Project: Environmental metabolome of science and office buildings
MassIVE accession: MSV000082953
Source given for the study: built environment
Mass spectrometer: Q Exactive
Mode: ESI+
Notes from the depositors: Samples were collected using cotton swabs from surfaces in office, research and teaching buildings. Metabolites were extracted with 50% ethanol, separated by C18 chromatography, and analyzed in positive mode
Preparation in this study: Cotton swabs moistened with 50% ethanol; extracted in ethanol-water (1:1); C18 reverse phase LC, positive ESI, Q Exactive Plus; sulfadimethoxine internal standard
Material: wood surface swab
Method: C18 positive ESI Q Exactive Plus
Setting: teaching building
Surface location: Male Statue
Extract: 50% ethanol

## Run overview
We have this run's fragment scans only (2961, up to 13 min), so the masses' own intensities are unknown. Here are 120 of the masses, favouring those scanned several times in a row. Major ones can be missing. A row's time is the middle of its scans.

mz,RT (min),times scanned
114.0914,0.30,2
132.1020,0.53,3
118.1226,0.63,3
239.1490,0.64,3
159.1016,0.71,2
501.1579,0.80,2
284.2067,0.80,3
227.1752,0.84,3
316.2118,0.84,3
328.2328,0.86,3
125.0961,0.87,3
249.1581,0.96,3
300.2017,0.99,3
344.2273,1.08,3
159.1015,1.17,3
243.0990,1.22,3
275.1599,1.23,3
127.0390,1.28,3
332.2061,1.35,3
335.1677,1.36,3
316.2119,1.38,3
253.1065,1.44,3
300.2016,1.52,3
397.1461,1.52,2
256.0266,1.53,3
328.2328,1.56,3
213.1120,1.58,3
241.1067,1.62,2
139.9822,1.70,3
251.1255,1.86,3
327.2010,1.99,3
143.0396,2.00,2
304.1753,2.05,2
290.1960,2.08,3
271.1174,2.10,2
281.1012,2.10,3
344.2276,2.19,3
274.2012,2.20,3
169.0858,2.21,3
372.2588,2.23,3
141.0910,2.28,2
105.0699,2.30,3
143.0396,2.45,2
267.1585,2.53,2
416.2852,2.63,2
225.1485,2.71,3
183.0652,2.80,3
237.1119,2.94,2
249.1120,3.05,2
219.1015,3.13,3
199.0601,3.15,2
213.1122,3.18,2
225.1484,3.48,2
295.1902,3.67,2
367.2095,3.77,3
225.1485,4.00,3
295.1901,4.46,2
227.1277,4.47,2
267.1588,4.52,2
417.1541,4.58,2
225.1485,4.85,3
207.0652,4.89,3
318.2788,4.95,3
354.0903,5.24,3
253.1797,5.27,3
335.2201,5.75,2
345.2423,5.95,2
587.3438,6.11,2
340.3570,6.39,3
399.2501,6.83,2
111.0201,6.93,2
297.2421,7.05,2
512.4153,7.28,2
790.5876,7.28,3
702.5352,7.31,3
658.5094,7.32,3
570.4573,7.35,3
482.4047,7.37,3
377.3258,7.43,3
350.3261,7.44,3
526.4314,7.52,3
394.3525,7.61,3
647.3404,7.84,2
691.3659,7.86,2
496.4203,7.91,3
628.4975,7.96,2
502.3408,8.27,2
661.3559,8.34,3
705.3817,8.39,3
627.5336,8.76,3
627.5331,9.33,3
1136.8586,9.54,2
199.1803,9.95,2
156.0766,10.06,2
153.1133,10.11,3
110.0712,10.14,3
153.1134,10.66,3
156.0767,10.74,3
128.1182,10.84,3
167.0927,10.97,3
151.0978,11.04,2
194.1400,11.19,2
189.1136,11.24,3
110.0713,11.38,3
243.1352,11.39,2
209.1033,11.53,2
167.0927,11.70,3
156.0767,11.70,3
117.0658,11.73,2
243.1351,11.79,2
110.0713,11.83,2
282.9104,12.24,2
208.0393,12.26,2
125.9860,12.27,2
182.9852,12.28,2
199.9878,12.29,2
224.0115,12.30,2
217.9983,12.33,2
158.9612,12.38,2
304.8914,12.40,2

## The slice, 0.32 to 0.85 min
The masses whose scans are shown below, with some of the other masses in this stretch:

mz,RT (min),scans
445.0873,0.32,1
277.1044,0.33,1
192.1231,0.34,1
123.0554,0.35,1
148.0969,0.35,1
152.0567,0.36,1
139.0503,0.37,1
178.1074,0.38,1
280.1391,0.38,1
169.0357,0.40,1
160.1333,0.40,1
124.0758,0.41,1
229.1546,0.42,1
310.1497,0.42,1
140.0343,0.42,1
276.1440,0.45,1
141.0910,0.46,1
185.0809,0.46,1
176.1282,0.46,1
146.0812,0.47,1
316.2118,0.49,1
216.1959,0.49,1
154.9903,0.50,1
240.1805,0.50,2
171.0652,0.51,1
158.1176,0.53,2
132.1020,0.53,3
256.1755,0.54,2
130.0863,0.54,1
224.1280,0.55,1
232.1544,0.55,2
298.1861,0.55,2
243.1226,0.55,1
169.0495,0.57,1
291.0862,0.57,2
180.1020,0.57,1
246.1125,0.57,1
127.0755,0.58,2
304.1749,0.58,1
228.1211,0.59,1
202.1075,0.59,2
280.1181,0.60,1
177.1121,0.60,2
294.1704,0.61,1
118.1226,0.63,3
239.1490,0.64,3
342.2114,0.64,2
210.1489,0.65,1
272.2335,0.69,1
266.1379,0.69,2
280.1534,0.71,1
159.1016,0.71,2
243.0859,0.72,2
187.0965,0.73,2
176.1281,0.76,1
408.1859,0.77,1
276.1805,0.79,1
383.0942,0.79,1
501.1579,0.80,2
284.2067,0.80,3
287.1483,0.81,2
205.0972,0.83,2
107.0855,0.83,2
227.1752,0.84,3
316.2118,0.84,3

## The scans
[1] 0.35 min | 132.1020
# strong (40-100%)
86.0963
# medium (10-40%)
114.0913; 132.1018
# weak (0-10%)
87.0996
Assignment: Composition C6H14NO2+; not identified further.
Peaks:
- 132.1018: precursor
- 114.0913: C6H12NO+ loss of H2O
- 86.0963: C5H12N+ loss of CH2O2

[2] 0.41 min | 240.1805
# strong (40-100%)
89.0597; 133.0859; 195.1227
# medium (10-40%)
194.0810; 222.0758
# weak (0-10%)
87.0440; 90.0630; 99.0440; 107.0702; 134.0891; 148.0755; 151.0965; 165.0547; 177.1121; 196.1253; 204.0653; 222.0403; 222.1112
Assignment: [M+NH4]+ of C10H22O5, probably 3,6,9,12-Tetraoxatetradecan-1-ol, CCOCCOCCOCCOCCO. Class: Organooxygen compounds. A better scan would help confirm this.
Structure candidates for C10H22O5 [M+NH4]+, most likely first:
- 3,6,9,12-Tetraoxatetradecan-1-ol, CCOCCOCCOCCOCCO, p=72%
- not listed, p=28%
Peaks:
- 195.1227: C8H19O5+ loss of C2H7N
- 177.1121: C8H17O4+
- 151.0965: C6H15O4+ loss of C4H11NO
- 107.0702: C4H11O3+ loss of C6H15NO2
- 99.0440: C5H7O2+
- 89.0597: C4H9O2+
- 87.0440: C4H7O2+

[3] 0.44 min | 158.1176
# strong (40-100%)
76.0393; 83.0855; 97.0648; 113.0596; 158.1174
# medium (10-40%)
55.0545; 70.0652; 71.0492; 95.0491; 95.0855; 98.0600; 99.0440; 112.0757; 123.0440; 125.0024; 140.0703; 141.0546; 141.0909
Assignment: Composition C8H16NO2+; not identified further.
Peaks:
- 158.1174: precursor
- 141.0909: C8H13O2+ loss of NH3
- 113.0596: C6H9O2+ loss of C2H7N
- 112.0757: C6H10NO+ loss of C2H6O
- 99.0440: C5H7O2+ loss of C3H9N
- 98.0600: C5H8NO+ loss of C3H8O
- 97.0648: C6H9O+ loss of C2H7NO
- 95.0855: C7H11+ loss of CH5NO2
- 95.0491: C6H7O+
- 83.0855: C6H11+ loss of C2H5NO2
- 76.0393: C2H6NO2+ loss of C6H10
- 71.0492: C4H7O+ loss of C4H9NO
- 70.0652: C4H8N+ loss of C4H8O2
- 55.0545: C4H7+ loss of C4H9NO2

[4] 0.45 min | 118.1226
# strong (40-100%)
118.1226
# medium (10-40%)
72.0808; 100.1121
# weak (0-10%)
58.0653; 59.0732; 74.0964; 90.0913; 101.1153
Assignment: Composition C6H16NO+; not identified further.
Peaks:
- 118.1226: precursor
- 100.1121: C6H14N+ loss of H2O
- 90.0913: C4H12NO+ loss of C2H4
- 74.0964: C4H12N+ loss of C2H4O
- 72.0808: C4H10N+ loss of C2H6O
- 58.0653: C3H8N+ loss of C3H8O

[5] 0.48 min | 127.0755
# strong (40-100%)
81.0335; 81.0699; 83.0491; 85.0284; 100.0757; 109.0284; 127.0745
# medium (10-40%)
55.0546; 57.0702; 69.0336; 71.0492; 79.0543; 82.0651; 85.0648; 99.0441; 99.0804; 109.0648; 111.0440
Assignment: Likely formula C7H10O2 ([M+H]+, ion C7H11O2+).
Peaks:
- 127.0745: precursor
- 111.0440: C6H7O2+ loss of CH4
- 109.0648: C7H9O+ loss of H2O
- 99.0804: C6H11O+ loss of CO
- 99.0441: C5H7O2+ loss of C2H4
- 85.0648: C5H9O+ loss of C2H2O
- 85.0284: C4H5O2+ loss of C3H6
- 83.0491: C5H7O+ loss of C2H4O
- 81.0699: C6H9+ loss of CH2O2
- 81.0335: C5H5O+ loss of C2H6O
- 79.0543: C6H7+ loss of CH4O2
- 71.0492: C4H7O+ loss of C3H4O
- 69.0336: C4H5O+ loss of C3H6O
- 57.0702: C4H9+ loss of C3H2O2
- 55.0546: C4H7+ loss of C3H4O2

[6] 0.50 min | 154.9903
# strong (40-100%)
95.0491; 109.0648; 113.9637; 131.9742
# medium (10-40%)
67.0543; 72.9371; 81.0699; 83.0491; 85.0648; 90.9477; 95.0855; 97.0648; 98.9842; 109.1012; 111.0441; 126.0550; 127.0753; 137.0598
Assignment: Reads as iron adduct ion (FeC4H7N2O+).

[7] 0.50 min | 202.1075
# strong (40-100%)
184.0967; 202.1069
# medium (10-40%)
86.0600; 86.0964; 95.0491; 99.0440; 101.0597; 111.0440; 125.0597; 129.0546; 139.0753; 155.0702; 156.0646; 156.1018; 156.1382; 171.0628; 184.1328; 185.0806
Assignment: Composition C9H16NO4+; not identified further.
Peaks:
- 202.1069: precursor
- 185.0806: C9H13O4+ loss of NH3
- 184.0967: C9H14NO3+ loss of H2O
- 156.1018: C8H14NO2+ loss of CH2O2
- 156.0646: C7H10NO3+ loss of C2H6O
- 155.0702: C8H11O3+ loss of CH5NO
- 139.0753: C8H11O2+ loss of CH5NO2
- 129.0546: C6H9O3+ loss of C3H7NO
- 125.0597: C7H9O2+ loss of C2H7NO2
- 111.0440: C6H7O2+ loss of C3H9NO2
- 101.0597: C5H9O2+ loss of C4H7NO2
- 99.0440: C5H7O2+ loss of C4H9NO2
- 95.0491: C6H7O+ loss of C3H9NO3

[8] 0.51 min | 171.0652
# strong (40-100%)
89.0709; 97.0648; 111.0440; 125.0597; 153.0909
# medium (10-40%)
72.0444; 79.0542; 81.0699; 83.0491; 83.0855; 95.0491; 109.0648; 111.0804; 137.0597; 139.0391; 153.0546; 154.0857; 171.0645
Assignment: Composition C8H11O4+; not identified further.
Peaks:
- 171.0645: precursor
- 153.0546: C8H9O3+ loss of H2O
- 139.0391: C7H7O3+ loss of CH4O
- 125.0597: C7H9O2+ loss of CH2O2
- 111.0440: C6H7O2+ loss of C2H4O2
- 109.0648: C7H9O+ loss of CH2O3
- 97.0648: C6H9O+ loss of C2H2O3
- 95.0491: C6H7O+ loss of C2H4O3
- 83.0855: C6H11+ loss of C2O4
- 83.0491: C5H7O+ loss of C3H4O3
- 81.0699: C6H9+ loss of C2H2O4
- 79.0542: C6H7+ loss of C2H4O4

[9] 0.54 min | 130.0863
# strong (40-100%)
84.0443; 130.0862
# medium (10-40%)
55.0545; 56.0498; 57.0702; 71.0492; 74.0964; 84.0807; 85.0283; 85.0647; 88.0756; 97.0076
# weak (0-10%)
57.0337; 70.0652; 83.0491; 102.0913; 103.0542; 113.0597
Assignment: Composition C6H12NO2+; not identified further.
Peaks:
- 130.0862: precursor
- 113.0597: C6H9O2+ loss of NH3
- 102.0913: C5H12NO+ loss of CO
- 88.0756: C4H10NO+ loss of C2H2O
- 85.0647: C5H9O+ loss of CH3NO
- 85.0283: C4H5O2+ loss of C2H7N
- 84.0807: C5H10N+ loss of CH2O2
- 84.0443: C4H6NO+ loss of C2H6O
- 83.0491: C5H7O+ loss of CH5NO
- 74.0964: C4H12N+ loss of C2O2
- 71.0492: C4H7O+ loss of C2H5NO
- 70.0652: C4H8N+ loss of C2H4O2
- 57.0702: C4H9+ loss of C2H3NO2
- 57.0337: C3H5O+ loss of C3H7NO
- 56.0498: C3H6N+ loss of C3H6O2
- 55.0545: C4H7+ loss of C2H5NO2

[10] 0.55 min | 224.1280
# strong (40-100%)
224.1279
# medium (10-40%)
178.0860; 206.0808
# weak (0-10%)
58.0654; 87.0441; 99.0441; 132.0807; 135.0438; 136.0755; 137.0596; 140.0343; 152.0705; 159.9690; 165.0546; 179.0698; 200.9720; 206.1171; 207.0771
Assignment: Composition C12H18NO3+; not identified further.
Peaks:
- 224.1279: precursor
- 206.1171: C12H16NO2+ loss of H2O
- 179.0698: C10H11O3+ loss of C2H7N
- 178.0860: C10H12NO2+ loss of C2H6O
- 165.0546: C9H9O3+ loss of C3H9N
- 152.0705: C8H10NO2+ loss of C4H8O
- 140.0343: C6H6NO3+ loss of C6H12
- 137.0596: C8H9O2+ loss of C4H9NO
- 136.0755: C8H10NO+ loss of C4H8O2
- 135.0438: C8H7O2+ loss of C4H11NO
- 132.0807: C9H10N+ loss of C3H8O3
- 99.0441: C5H7O2+ loss of C7H11NO
- 87.0441: C4H7O2+ loss of C8H11NO
- 58.0654: C3H8N+ loss of C9H10O3

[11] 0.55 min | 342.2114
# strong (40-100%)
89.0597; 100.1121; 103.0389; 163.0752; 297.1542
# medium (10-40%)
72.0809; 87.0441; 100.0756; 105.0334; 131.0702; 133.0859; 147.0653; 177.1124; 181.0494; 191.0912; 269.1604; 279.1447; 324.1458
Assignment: Ion formula probably C14H32NO8+.
Peaks:
- 297.1542: C12H25O8+ loss of C2H7N
- 181.0494: C9H9O4+
- 177.1124: C8H17O4+ loss of C6H15NO4
- 163.0752: C10H11O2+
- 147.0653: C6H11O4+
- 133.0859: C6H13O3+
- 131.0702: C6H11O3+
- 105.0334: C7H5O+
- 103.0389: C4H7O3+
- 89.0597: C4H9O2+
- 87.0441: C4H7O2+

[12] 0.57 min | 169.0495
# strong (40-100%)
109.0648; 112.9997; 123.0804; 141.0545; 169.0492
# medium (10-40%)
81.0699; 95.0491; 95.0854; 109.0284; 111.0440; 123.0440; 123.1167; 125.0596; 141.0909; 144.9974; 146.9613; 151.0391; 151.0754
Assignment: Likely formula C8H8O4 ([M+H]+, ion C8H9O4+).
Structure candidates for C8H8O4 [M+H]+, most likely first:
- 2,6-Dimethoxyquinone, COC1=CC(=O)C=C(OC)C1=O, p=18%
- 2,5-Dimethoxy-1,4-benzoquinone, COC1=CC(=O)C(OC)=CC1=O, p=14%
- 4,5-dimethoxycyclohexa-3,5-diene-1,2-dione, COC1=CC(=O)C(=O)C=C1OC, p=5%
- 3,5-dimethoxycyclohexa-3,5-diene-1,2-dione, COC1=CC(=O)C(=O)C(OC)=C1, p=4%
- not listed, p=59%
Peaks:
- 169.0492: precursor
- 151.0391: C8H7O3+ loss of H2O
- 141.0545: C7H9O3+ loss of CO
- 125.0596: C7H9O2+ loss of CO2
- 123.0440: C7H7O2+ loss of CH2O2
- 111.0440: C6H7O2+ loss of C2H2O2
- 109.0284: C6H5O2+ loss of C2H4O2
- 95.0491: C6H7O+ loss of C2H2O3
- 81.0699: C6H9+ loss of C2O4

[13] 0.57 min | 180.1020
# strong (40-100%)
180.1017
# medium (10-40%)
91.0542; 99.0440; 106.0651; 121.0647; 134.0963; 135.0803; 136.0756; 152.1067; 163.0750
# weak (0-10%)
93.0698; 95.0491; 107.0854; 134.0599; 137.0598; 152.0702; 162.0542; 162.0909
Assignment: Likely formula C10H13NO2 ([M+H]+, ion C10H14NO2+).
Peaks:
- 180.1017: precursor
- 163.0750: C10H11O2+ loss of NH3
- 162.0909: C10H12NO+ loss of H2O
- 152.1067: C9H14NO+ loss of CO
- 152.0702: C8H10NO2+ loss of C2H4
- 137.0598: C8H9O2+ loss of C2H5N
- 136.0756: C8H10NO+ loss of C2H4O
- 135.0803: C9H11O+ loss of CH3NO
- 134.0963: C9H12N+ loss of CH2O2
- 134.0599: C8H8NO+ loss of C2H6O
- 121.0647: C8H9O+ loss of C2H5NO
- 107.0854: C8H11+ loss of C2H3NO2
- 106.0651: C7H8N+ loss of C3H6O2
- 99.0440: C5H7O2+ loss of C5H7N
- 95.0491: C6H7O+ loss of C4H7NO
- 93.0698: C7H9+ loss of C3H5NO2
- 91.0542: C7H7+ loss of C3H7NO2

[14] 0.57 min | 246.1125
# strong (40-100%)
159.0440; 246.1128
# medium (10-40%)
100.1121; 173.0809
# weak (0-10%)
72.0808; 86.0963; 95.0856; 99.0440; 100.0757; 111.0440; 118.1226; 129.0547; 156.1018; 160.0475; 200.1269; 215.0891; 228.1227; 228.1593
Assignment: Ranked ion formulas (unconfirmed): C14H16NO3+ 0.46. By mass alone: 111.0440 C6H7O2+, 72.0808 C4H10N+.

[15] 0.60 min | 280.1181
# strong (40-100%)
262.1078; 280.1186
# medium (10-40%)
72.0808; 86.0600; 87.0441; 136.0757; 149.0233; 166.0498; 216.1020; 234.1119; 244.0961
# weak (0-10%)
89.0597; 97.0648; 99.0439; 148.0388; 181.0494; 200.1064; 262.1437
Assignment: Composition C14H18NO5+; not identified further.
Peaks:
- 280.1186: precursor
- 262.1078: C14H16NO4+ loss of H2O
- 244.0961: C14H14NO3+ loss of 2 H2O
- 234.1119: C13H16NO3+ loss of CH2O2
- 216.1020: C13H14NO2+ loss of CH2O2 + H2O
- 200.1064: C13H14NO+ loss of CH4O4
- 181.0494: C9H9O4+ loss of C5H9NO
- 166.0498: C8H8NO3+ loss of C6H10O2
- 149.0233: C8H5O3+ loss of C6H13NO2
- 148.0388: C8H6NO2+ loss of C6H12O3
- 136.0757: C8H10NO+ loss of C6H8O4
- 99.0439: C5H7O2+ loss of C9H11NO3
- 97.0648: C6H9O+ loss of C8H9NO4
- 89.0597: C4H9O2+ loss of C10H9NO3
- 87.0441: C4H7O2+ loss of C10H11NO3
- 86.0600: C4H8NO+ loss of C10H10O4
- 72.0808: C4H10N+

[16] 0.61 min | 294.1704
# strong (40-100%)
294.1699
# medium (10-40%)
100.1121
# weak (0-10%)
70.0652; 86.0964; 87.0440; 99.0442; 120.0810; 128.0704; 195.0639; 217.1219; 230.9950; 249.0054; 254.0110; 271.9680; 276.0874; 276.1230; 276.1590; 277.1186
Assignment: Mass differences fit H2O to 276.1590. By mass alone: 128.0704 C6H10NO2+, 120.0810 C8H10N+, 100.1121 C6H14N+, 99.0442 C5H7O2+, 87.0440 C4H7O2+, 86.0964 C5H12N+, 70.0652 C4H8N+. Possible markers: 120.0810 (phenylalanine immonium), 86.0964 (leucine or isoleucine immonium), 70.0652 (proline immonium).

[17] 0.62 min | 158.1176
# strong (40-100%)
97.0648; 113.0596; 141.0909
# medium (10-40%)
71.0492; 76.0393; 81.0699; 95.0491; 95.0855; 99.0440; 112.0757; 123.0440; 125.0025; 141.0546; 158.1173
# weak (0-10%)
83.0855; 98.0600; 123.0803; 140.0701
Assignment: Composition C8H16NO2+; not identified further.
Peaks:
- 158.1173: precursor
- 141.0909: C8H13O2+ loss of NH3
- 123.0803: C8H11O+ loss of H2O + NH3
- 113.0596: C6H9O2+ loss of C2H7N
- 112.0757: C6H10NO+ loss of C2H6O
- 99.0440: C5H7O2+ loss of C3H9N
- 98.0600: C5H8NO+ loss of C3H8O
- 97.0648: C6H9O+ loss of C2H7NO
- 95.0855: C7H11+ loss of CH5NO2
- 95.0491: C6H7O+
- 83.0855: C6H11+ loss of C2H5NO2
- 81.0699: C6H9+ loss of C2H7NO2
- 76.0393: C2H6NO2+ loss of C6H10
- 71.0492: C4H7O+ loss of C4H9NO

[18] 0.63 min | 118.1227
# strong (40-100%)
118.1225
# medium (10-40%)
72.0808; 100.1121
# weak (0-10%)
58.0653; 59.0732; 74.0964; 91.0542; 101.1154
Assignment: Composition C6H16NO+; not identified further. Class: Organonitrogen compounds.
Peaks:
- 118.1225: precursor
- 100.1121: C6H14N+ loss of H2O
- 74.0964: C4H12N+ loss of C2H4O
- 72.0808: C4H10N+ loss of C2H6O
- 58.0653: C3H8N+ loss of C3H8O

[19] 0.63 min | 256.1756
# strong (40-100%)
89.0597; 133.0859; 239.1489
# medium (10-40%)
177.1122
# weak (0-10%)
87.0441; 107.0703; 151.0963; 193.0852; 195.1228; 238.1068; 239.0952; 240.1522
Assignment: [M+NH4]+ of C10H22O6, probably pentaethylene glycol, OCCOCCOCCOCCOCCO.
Structure candidates for C10H22O6 [M+NH4]+, most likely first:
- pentaethylene glycol, OCCOCCOCCOCCOCCO, p=90%
- not listed, p=10%
Peaks:
- 239.1489: C10H23O6+ loss of NH3
- 195.1228: C8H19O5+ loss of C2H7NO
- 177.1122: C8H17O4+
- 151.0963: C6H15O4+ loss of C4H11NO2
- 133.0859: C6H13O3+
- 89.0597: C4H9O2+

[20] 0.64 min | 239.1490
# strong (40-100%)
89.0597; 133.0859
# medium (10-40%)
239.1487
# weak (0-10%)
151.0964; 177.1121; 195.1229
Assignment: Composition C10H23O6+; not identified further. May be an in-source fragment.
Peaks:
- 239.1487: precursor
- 195.1229: C8H19O5+ loss of C2H4O
- 177.1121: C8H17O4+ loss of C2H6O2
- 151.0964: C6H15O4+ loss of C4H8O2
- 133.0859: C6H13O3+ loss of C4H10O3
- 89.0597: C4H9O2+ loss of C6H14O4

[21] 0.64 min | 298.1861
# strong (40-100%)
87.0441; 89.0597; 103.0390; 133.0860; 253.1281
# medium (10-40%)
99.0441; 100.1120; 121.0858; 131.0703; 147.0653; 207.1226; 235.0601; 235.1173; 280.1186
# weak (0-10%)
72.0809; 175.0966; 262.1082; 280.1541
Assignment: Likely formula C12H24O7 ([M+NH4]+, ion C12H28NO7+).
Peaks:
- 253.1281: C10H21O7+ loss of C2H7N
- 235.1173: C10H19O6+
- 207.1226: C9H19O5+ loss of C3H9NO2
- 147.0653: C6H11O4+
- 133.0860: C6H13O3+ loss of C6H15NO4
- 131.0703: C6H11O3+
- 121.0858: C5H13O3+ loss of C7H15NO4
- 103.0390: C4H7O3+
- 99.0441: C5H7O2+
- 89.0597: C4H9O2+
- 87.0441: C4H7O2+

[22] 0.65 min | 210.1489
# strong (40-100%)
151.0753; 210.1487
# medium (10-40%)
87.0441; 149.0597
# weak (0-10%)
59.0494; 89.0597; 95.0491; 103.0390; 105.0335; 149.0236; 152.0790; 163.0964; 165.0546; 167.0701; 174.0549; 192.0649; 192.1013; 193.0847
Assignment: Composition C12H20NO2+; not identified further.
Peaks:
- 210.1487: precursor
- 151.0753: C9H11O2+ loss of C3H9N
- 105.0335: C7H5O+
- 87.0441: C4H7O2+ loss of C8H13N
- 59.0494: C3H7O+ loss of C9H13NO

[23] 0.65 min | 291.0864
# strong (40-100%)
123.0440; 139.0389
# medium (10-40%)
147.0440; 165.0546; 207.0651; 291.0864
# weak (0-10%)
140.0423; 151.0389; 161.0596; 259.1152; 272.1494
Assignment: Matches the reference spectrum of epicatechin. Formula C15H14O6, ion [M+H]+, structure c1cc(O)c(O)cc1C1Oc2cc(O)cc(O)c2CC1O. The isomer 3`,4,4`,5,7-Pentahydroxyflavan (Oc1cc(O)c2c(c1)OC(c1ccc(O)c(O)c1)CC2O) fits about as well.
Peaks:
- 291.0864: precursor
- 207.0651: C11H11O4+ loss of C4H4O2
- 165.0546: C9H9O3+ loss of C6H6O3
- 161.0596: C10H9O2+ loss of C5H6O4
- 151.0389: C8H7O3+ loss of C7H8O3
- 147.0440: C9H7O2+ loss of C6H8O4
- 139.0389: C7H7O3+ loss of C8H8O3
- 123.0440: C7H7O2+ loss of C8H8O4

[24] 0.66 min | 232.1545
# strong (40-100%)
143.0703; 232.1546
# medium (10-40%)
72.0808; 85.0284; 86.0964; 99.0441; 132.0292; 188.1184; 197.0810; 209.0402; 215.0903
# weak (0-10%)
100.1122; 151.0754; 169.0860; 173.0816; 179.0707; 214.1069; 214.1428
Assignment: Ion formula probably C11H22NO4+.
Peaks:
- 232.1546: precursor
- 214.1428: C11H20NO3+ loss of H2O
- 173.0816: C8H13O4+ loss of C3H9N
- 169.0860: C9H13O3+
- 151.0754: C9H11O2+
- 143.0703: C7H11O3+ loss of C4H11NO
- 132.0292: C4H6NO4+ loss of C7H16
- 100.1122: C6H14N+ loss of C5H8O4
- 99.0441: C5H7O2+ loss of C6H15NO2
- 86.0964: C5H12N+ loss of C6H10O4
- 85.0284: C4H5O2+ loss of C7H17NO2
- 72.0808: C4H10N+ loss of C7H12O4

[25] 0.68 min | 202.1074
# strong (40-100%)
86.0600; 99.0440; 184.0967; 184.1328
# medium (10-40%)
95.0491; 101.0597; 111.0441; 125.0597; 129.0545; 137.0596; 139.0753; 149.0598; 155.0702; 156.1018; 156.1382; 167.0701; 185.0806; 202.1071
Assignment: Composition C9H16NO4+; not identified further.
Peaks:
- 202.1071: precursor
- 185.0806: C9H13O4+ loss of NH3
- 184.0967: C9H14NO3+ loss of H2O
- 167.0701: C9H11O3+ loss of H2O + NH3
- 156.1018: C8H14NO2+ loss of CH2O2
- 155.0702: C8H11O3+ loss of CH5NO
- 149.0598: C9H9O2+ loss of 2 H2O + NH3
- 139.0753: C8H11O2+ loss of CH5NO2
- 137.0596: C8H9O2+
- 129.0545: C6H9O3+ loss of C3H7NO
- 125.0597: C7H9O2+ loss of C2H7NO2
- 111.0441: C6H7O2+ loss of C3H9NO2
- 101.0597: C5H9O2+ loss of C4H7NO2
- 99.0440: C5H7O2+ loss of C4H9NO2
- 95.0491: C6H7O+ loss of C3H9NO3
- 86.0600: C4H8NO+ loss of C5H8O3

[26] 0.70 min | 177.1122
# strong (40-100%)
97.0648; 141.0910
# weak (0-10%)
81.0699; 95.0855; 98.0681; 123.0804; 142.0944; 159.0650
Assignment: Composition C8H17O4+; not identified further.
Peaks:
- 141.0910: C8H13O2+ loss of 2 H2O
- 123.0804: C8H11O+ loss of 3 H2O
- 97.0648: C6H9O+
- 95.0855: C7H11+
- 81.0699: C6H9+

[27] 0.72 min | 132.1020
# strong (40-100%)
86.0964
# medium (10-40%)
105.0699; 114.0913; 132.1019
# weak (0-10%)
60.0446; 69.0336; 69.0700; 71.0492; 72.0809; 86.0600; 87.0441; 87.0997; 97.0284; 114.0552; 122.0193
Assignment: Likely formula C6H13NO2 ([M+H]+, ion C6H14NO2+). Class: Carboxylic acids and derivatives.
Structure candidates for C6H13NO2 [M+H]+, most likely first:
- Leucine, CC(C)CC(N)C(=O)O, p=15%
- Isoleucine, CCC(C)C(N)C(=O)O, p=4%
- Norleucine, CCCCC(N)C(=O)O, p=4%
- not listed, p=77%
Peaks:
- 132.1019: precursor
- 114.0913: C6H12NO+ loss of H2O
- 87.0441: C4H7O2+ loss of C2H7N
- 86.0964: C5H12N+ loss of CH2O2
- 86.0600: C4H8NO+ loss of C2H6O
- 71.0492: C4H7O+ loss of C2H7NO
- 69.0700: C5H9+ loss of CH5NO2
- 60.0446: C2H6NO+ loss of C4H8O

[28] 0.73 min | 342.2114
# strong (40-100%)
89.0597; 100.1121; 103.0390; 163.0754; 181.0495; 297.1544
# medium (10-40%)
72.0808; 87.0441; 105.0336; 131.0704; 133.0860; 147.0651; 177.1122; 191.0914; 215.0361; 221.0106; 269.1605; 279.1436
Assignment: Ion formula probably C14H32NO8+.
Peaks:
- 297.1544: C12H25O8+ loss of C2H7N
- 279.1436: C12H23O7+
- 181.0495: C9H9O4+
- 177.1122: C8H17O4+ loss of C6H15NO4
- 163.0754: C10H11O2+
- 147.0651: C6H11O4+
- 133.0860: C6H13O3+
- 131.0704: C6H11O3+
- 105.0336: C7H5O+
- 103.0390: C4H7O3+
- 89.0597: C4H9O2+
- 87.0441: C4H7O2+

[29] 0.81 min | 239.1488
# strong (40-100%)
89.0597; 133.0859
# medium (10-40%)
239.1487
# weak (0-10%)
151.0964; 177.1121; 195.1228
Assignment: Composition C10H23O6+; not identified further. May be an in-source fragment.
Peaks:
- 239.1487: precursor
- 177.1121: C8H17O4+ loss of C2H6O2
- 133.0859: C6H13O3+ loss of C4H10O3
- 89.0597: C4H9O2+ loss of C6H14O4

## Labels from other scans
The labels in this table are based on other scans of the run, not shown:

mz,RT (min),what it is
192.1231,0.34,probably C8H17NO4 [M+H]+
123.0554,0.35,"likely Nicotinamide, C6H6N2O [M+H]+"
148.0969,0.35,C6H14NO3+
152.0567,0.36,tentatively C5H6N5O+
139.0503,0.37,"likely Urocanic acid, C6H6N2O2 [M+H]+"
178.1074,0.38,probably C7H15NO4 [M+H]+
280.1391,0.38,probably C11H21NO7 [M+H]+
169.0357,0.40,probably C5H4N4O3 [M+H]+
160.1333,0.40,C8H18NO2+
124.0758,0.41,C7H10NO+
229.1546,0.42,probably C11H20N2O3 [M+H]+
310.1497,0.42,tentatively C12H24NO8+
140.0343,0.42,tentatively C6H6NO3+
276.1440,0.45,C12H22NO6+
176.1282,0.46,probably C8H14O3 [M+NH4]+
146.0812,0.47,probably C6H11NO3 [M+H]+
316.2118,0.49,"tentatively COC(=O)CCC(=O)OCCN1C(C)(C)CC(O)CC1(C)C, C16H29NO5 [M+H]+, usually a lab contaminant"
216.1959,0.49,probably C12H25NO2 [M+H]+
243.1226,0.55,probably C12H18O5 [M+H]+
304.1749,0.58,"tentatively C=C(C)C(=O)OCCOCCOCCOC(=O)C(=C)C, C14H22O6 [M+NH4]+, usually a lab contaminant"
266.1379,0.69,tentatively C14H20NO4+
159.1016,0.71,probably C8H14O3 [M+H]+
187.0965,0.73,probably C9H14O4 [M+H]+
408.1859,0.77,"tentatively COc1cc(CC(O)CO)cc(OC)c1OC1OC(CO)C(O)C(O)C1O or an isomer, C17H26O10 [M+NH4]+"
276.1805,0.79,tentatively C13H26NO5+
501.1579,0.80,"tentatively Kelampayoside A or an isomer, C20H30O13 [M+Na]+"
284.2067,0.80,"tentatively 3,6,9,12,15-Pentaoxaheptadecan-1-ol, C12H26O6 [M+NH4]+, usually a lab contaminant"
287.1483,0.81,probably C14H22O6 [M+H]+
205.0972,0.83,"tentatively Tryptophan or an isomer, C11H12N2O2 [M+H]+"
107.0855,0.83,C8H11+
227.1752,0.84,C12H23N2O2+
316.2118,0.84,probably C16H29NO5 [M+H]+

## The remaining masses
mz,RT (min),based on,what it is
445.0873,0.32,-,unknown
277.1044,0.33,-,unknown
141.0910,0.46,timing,probably [M+H-H2O]+ of the molecule that gives 176.1282 (C8H14O3)
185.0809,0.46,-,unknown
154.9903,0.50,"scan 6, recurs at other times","probably an iron adduct ion (perhaps background, or a peak's tail)"
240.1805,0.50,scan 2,"likely 3,6,9,12-Tetraoxatetradecan-1-ol, C10H22O5 [M+NH4]+, usually a lab contaminant"
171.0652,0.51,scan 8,C8H11O4+
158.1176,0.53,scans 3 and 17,C8H16NO2+
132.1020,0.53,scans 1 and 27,probably C6H13NO2 [M+H]+
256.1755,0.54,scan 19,"likely pentaethylene glycol, C10H22O6 [M+NH4]+, usually a lab contaminant"
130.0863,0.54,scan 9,C6H12NO2+
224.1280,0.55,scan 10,C12H18NO3+
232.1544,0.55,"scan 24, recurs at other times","tentatively C11H22NO4+ (perhaps background, or a peak's tail)"
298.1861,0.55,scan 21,probably C12H24O7 [M+NH4]+
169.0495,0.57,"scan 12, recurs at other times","probably C8H8O4 [M+H]+ (perhaps background, or a peak's tail)"
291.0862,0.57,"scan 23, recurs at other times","putatively epicatechin or an isomer, C15H14O6 [M+H]+ (perhaps background, or a peak's tail)"
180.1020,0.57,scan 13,probably C10H13NO2 [M+H]+
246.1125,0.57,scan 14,unknown
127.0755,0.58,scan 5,probably C7H10O2 [M+H]+
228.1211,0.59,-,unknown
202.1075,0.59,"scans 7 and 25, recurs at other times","C9H16NO4+ (perhaps background, or a peak's tail)"
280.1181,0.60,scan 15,C14H18NO5+
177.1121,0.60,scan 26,C8H17O4+
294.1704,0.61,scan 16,unknown
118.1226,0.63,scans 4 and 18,C6H16NO+
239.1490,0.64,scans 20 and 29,C10H23O6+
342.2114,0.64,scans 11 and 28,tentatively C14H32NO8+
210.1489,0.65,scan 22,C12H20NO2+
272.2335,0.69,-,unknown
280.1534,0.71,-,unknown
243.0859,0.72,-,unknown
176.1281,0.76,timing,probably [M+NH4]+ of the molecule that gives 159.1016 (C8H14O3)
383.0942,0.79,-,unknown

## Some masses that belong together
- At 0.46 min, 2 masses probably come from one molecule, C8H14O3: 176.1282 [M+NH4]+ and 141.0910 [M+H-H2O]+.
- At 0.71 min, 2 masses probably come from one molecule, C8H14O3: 159.1016 [M+H]+ and 176.1281 [M+NH4]+.